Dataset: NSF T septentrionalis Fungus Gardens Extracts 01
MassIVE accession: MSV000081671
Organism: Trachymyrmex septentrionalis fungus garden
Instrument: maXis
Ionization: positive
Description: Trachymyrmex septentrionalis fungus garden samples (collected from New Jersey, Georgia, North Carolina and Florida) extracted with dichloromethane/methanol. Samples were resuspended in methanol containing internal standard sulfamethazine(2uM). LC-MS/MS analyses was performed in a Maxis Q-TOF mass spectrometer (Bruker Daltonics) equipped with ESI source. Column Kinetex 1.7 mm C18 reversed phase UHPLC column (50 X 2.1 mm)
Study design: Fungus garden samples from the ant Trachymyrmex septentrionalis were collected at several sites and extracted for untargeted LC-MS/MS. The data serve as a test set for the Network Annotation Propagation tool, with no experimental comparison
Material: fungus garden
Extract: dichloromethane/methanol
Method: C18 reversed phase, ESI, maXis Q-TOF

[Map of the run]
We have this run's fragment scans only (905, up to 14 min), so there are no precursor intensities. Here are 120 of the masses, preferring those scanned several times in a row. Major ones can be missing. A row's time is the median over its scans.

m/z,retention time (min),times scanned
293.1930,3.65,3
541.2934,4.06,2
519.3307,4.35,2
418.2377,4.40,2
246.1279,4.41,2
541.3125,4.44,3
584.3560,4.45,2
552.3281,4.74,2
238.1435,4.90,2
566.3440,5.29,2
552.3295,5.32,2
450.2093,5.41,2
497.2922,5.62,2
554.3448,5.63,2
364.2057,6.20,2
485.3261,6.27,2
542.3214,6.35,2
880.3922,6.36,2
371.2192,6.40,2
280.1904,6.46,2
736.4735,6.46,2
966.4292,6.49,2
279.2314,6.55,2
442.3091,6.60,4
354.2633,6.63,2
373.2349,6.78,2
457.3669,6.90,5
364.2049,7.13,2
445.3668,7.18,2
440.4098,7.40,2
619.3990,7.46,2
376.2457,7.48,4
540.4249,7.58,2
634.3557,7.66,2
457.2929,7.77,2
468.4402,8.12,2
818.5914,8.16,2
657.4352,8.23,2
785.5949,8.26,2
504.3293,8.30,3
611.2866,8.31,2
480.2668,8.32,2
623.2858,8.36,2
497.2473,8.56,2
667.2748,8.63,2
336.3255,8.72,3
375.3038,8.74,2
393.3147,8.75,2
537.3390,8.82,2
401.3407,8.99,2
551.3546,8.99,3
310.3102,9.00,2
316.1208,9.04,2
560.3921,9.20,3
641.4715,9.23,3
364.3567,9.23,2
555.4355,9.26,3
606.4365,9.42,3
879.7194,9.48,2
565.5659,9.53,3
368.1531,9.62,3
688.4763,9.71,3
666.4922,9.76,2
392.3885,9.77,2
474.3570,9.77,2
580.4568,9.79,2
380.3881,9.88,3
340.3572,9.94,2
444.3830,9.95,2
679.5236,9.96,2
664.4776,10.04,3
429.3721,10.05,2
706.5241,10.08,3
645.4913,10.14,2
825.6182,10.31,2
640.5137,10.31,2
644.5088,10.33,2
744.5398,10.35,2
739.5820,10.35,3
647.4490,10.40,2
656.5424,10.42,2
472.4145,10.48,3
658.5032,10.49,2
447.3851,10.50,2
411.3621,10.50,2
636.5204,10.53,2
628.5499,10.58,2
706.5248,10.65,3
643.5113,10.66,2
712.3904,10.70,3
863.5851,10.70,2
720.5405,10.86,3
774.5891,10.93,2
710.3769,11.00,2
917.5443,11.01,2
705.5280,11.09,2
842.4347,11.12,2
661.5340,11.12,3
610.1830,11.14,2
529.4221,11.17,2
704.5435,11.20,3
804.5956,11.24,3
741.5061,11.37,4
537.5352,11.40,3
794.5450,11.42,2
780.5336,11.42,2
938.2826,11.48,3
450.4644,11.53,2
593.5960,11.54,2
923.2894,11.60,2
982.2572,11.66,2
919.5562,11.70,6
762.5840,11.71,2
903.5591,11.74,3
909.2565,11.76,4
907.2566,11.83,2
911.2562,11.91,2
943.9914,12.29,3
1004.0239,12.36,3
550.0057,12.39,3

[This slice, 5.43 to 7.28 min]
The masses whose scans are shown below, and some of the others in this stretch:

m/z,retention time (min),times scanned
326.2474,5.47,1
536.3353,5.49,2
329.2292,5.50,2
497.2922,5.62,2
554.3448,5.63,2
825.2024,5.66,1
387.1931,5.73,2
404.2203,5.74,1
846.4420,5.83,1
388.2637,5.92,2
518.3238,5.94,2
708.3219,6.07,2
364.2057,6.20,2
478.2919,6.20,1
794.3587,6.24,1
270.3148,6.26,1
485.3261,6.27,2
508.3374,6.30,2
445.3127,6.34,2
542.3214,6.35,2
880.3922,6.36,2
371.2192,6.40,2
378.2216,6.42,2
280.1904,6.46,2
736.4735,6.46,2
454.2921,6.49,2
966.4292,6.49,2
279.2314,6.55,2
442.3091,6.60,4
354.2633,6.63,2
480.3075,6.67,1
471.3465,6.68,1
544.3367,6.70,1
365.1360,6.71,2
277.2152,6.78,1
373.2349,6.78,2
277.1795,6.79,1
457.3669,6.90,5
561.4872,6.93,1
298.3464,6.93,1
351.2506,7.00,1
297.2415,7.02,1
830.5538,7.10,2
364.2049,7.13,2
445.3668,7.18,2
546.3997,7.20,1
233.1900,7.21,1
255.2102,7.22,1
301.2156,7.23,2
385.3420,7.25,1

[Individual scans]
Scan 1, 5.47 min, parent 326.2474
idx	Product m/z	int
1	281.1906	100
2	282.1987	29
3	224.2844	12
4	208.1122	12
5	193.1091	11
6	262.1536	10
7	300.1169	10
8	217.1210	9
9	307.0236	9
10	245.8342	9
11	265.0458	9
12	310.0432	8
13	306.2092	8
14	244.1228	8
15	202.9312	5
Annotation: Tentative composition C22H32NO+. Confidence 0.55.
Peaks: 282.1987 C20H26O+• | 281.1906 C20H25O+ loss of C2H7N

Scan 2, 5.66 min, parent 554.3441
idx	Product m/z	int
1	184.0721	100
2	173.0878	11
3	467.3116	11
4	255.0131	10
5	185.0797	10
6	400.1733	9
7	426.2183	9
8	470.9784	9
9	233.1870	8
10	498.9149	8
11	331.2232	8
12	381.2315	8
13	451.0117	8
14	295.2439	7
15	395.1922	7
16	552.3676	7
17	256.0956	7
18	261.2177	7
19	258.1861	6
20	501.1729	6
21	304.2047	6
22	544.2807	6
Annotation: Tentative composition C26H53NO9P+. Confidence 0.51.
Peaks: 467.3116 C23H48O7P+ loss of C3H5NO2 | 400.1733 C15H31NO9P+ loss of C11H22 | 258.1861 C17H24NO+ | 256.0956 C15H14NO3+ | 185.0797 C9H13O4+

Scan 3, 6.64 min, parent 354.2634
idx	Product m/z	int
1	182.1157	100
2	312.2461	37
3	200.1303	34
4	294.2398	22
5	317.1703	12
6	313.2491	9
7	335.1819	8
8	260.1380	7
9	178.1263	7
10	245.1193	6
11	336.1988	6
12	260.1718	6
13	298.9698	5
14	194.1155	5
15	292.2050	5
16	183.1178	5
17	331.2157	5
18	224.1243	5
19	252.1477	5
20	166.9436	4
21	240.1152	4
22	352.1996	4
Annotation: Ion formula C20H36NO4+; adduct and structure open. Some main peaks are unassigned, so the spectrum may be mixed.

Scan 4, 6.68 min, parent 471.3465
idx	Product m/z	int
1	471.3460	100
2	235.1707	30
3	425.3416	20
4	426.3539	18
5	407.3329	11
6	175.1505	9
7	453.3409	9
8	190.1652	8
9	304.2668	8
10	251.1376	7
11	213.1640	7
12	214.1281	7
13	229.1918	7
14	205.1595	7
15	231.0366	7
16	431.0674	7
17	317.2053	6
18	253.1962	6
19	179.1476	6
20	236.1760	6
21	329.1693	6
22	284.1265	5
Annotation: Ion C30H47O4+, likely [M+H]+ of C30H46O4; structure open.

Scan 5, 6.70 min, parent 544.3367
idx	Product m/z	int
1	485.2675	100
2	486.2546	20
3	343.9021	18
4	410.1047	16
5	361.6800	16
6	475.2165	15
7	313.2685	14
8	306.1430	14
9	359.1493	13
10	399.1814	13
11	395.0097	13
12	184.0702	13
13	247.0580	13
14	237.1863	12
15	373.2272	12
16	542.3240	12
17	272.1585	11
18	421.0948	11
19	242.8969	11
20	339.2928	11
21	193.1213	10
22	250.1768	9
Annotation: Tentative composition C26H52NNaO7P+.

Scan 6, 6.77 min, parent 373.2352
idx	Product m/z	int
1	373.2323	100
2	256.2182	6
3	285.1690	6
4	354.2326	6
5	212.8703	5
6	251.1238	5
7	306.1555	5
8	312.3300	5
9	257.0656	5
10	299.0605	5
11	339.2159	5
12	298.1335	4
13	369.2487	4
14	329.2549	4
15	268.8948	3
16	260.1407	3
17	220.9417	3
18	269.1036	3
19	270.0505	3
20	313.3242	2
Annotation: Tentative composition C21H34NaO4+. This ion alone may not settle the call.

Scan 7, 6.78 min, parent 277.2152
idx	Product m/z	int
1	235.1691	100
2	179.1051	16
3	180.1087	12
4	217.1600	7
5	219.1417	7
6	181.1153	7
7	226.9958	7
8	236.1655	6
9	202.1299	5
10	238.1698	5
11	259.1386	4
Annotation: Ion C18H29O2+, likely [M+H]+ of C18H28O2; structure open. A better scan would help confirm this. Confidence 0.74.
Peaks: 235.1691 C15H23O2+ loss of C3H6

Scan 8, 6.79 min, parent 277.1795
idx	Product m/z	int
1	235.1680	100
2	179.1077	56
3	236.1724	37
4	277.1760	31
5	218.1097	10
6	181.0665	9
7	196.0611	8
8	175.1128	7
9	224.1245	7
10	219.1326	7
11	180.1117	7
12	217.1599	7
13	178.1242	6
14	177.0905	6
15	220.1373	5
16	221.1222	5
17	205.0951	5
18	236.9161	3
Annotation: Tentative composition C17H25O3+. A better scan would help confirm this.

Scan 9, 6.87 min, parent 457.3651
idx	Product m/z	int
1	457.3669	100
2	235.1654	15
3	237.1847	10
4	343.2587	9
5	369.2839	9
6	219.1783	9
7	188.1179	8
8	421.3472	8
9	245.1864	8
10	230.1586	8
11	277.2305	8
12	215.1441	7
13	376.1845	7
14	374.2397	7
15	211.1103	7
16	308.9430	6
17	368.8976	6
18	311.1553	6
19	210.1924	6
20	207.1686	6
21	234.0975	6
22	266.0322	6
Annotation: Tentative composition C30H49O3+. A better scan would help confirm this.

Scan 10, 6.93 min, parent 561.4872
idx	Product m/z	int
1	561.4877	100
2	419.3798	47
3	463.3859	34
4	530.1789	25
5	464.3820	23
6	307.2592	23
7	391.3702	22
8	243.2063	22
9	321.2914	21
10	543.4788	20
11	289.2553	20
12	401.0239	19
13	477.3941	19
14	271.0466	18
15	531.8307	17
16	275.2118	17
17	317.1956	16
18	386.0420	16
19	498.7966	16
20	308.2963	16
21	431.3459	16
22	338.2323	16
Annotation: Tentative composition C36H65O4+. A better scan would help confirm this. Some main peaks are unassigned, so the spectrum may be mixed.

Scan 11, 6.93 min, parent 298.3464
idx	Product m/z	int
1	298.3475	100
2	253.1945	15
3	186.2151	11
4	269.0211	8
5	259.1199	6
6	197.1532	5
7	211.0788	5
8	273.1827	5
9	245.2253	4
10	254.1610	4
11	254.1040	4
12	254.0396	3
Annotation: Tentative composition C20H44N+.

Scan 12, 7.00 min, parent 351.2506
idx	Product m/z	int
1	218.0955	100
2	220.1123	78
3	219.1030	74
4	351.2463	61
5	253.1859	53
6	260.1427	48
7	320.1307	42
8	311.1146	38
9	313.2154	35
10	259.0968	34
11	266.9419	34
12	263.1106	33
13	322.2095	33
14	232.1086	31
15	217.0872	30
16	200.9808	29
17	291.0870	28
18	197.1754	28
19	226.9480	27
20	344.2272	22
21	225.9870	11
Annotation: Tentative composition C21H35O4+. A better scan would help confirm this.

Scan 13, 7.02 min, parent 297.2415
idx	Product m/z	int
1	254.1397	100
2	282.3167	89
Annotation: Tentative composition C18H33O3+. A better scan would help confirm this. Some main peaks are unassigned, so the spectrum may be mixed.

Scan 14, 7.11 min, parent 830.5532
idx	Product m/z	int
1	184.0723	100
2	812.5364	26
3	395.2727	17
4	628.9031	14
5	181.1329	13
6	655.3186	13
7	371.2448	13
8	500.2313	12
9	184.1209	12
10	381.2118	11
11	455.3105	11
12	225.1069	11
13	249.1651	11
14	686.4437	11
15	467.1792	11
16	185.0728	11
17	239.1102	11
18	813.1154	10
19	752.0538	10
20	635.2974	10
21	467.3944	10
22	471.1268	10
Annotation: Ion formula C44H81NO11P+; adduct and structure open.

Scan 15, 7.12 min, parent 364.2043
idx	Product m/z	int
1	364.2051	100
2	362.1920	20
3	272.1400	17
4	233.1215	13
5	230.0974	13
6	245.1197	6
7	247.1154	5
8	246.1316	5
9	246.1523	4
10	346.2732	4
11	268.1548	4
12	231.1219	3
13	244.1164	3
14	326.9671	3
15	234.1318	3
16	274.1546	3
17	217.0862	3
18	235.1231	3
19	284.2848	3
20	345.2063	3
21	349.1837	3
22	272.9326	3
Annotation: Tentative composition C27H26N+. A better scan would help confirm this.

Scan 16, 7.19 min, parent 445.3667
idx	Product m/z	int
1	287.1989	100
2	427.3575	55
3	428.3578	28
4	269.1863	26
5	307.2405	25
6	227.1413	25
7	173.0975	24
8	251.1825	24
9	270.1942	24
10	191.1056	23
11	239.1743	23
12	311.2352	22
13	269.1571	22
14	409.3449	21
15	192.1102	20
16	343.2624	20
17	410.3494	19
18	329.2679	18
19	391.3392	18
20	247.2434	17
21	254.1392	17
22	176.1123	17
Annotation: Ion formula C29H49O3+; adduct and structure open.

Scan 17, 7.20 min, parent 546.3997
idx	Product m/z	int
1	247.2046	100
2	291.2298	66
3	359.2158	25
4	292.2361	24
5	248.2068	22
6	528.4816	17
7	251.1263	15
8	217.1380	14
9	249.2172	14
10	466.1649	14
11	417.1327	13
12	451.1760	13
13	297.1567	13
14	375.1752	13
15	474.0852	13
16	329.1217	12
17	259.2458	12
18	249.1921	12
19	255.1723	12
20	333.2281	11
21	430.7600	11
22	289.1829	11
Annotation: Ion C29H56NO8+, likely [M+NH4]+ of C29H52O8; structure open.

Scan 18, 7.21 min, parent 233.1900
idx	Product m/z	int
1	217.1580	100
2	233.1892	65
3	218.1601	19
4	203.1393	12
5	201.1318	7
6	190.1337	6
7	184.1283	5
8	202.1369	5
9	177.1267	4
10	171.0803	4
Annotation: Ion C16H25O+, likely [M+H]+ of C16H24O; structure open. A better scan would help confirm this. Confidence 0.80.
Peaks: 233.1892 C16H25O+ precursor | 217.1580 C15H21O+ loss of CH4 | 177.1267 C12H17O+ loss of C4H8

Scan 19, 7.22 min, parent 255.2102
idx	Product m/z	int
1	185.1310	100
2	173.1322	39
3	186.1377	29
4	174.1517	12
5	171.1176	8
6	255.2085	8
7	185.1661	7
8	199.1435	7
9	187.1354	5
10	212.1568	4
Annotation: Tentative composition C19H27+. Possibly formed in the source.

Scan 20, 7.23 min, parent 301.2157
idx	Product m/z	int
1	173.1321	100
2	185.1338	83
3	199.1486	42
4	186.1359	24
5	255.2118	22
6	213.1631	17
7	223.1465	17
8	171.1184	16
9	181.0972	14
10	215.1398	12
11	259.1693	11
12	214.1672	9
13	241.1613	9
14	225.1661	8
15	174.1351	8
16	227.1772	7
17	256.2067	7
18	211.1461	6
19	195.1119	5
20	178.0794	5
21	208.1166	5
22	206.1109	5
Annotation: Ion formula C20H29O2+; adduct and structure open. A better scan would help confirm this.

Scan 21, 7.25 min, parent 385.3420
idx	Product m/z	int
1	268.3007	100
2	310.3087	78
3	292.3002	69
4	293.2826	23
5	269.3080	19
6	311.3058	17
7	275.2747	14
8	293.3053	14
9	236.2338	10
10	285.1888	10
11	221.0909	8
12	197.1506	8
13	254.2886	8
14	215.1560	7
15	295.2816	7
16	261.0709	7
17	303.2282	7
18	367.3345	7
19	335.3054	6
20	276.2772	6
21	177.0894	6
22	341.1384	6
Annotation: Tentative composition C22H45N2O3+. Confidence 0.85.
Peaks: 335.3054 C21H39N2O+ | 311.3058 C19H39N2O+ loss of C3H6O2 | 310.3087 C20H40NO+ loss of C2H5NO2 | 293.2826 C20H37O+ loss of C2H8N2O2 | 292.3002 C20H38N+ loss of C2H7NO3 | 268.3007 C18H38N+ loss of C4H7NO3

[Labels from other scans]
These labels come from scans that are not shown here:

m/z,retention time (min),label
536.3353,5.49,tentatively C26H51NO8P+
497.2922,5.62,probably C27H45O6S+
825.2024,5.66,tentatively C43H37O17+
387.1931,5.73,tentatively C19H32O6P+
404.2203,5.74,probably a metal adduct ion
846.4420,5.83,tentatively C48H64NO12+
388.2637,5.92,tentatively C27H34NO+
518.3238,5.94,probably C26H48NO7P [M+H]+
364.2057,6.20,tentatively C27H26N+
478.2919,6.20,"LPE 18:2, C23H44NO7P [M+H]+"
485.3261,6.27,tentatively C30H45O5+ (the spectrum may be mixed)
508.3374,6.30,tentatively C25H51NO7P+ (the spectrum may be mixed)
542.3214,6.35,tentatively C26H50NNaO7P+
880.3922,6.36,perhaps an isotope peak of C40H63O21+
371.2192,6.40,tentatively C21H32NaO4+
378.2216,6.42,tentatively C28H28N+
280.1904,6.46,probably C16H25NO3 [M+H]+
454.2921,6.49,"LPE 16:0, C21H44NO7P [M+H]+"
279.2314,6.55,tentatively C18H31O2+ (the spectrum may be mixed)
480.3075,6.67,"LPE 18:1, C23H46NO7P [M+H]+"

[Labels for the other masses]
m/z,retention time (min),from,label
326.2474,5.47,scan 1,tentatively C22H32NO+
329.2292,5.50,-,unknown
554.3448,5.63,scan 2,tentatively C26H53NO9P+
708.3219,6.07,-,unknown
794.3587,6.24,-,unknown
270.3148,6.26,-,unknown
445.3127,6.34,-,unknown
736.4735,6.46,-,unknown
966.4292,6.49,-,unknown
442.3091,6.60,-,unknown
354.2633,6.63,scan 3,probably C20H36NO4+ (the spectrum may be mixed)
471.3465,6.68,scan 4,probably C30H46O4 [M+H]+
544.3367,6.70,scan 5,tentatively C26H52NNaO7P+
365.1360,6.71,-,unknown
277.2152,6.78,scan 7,probably C18H28O2 [M+H]+
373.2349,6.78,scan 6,tentatively C21H34NaO4+
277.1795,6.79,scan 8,tentatively C17H25O3+
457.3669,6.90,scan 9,tentatively C30H49O3+
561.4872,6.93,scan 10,tentatively C36H65O4+ (the spectrum may be mixed)
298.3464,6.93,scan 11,tentatively C20H44N+
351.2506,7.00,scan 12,tentatively C21H35O4+
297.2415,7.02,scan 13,tentatively C18H33O3+ (the spectrum may be mixed)
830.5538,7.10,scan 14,probably C44H81NO11P+
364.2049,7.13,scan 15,tentatively C27H26N+
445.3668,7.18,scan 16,probably C29H49O3+
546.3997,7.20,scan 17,probably C29H52O8 [M+NH4]+
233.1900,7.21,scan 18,probably C16H24O [M+H]+
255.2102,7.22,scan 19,tentatively C19H27+
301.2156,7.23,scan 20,probably C20H29O2+
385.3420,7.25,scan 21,tentatively C22H45N2O3+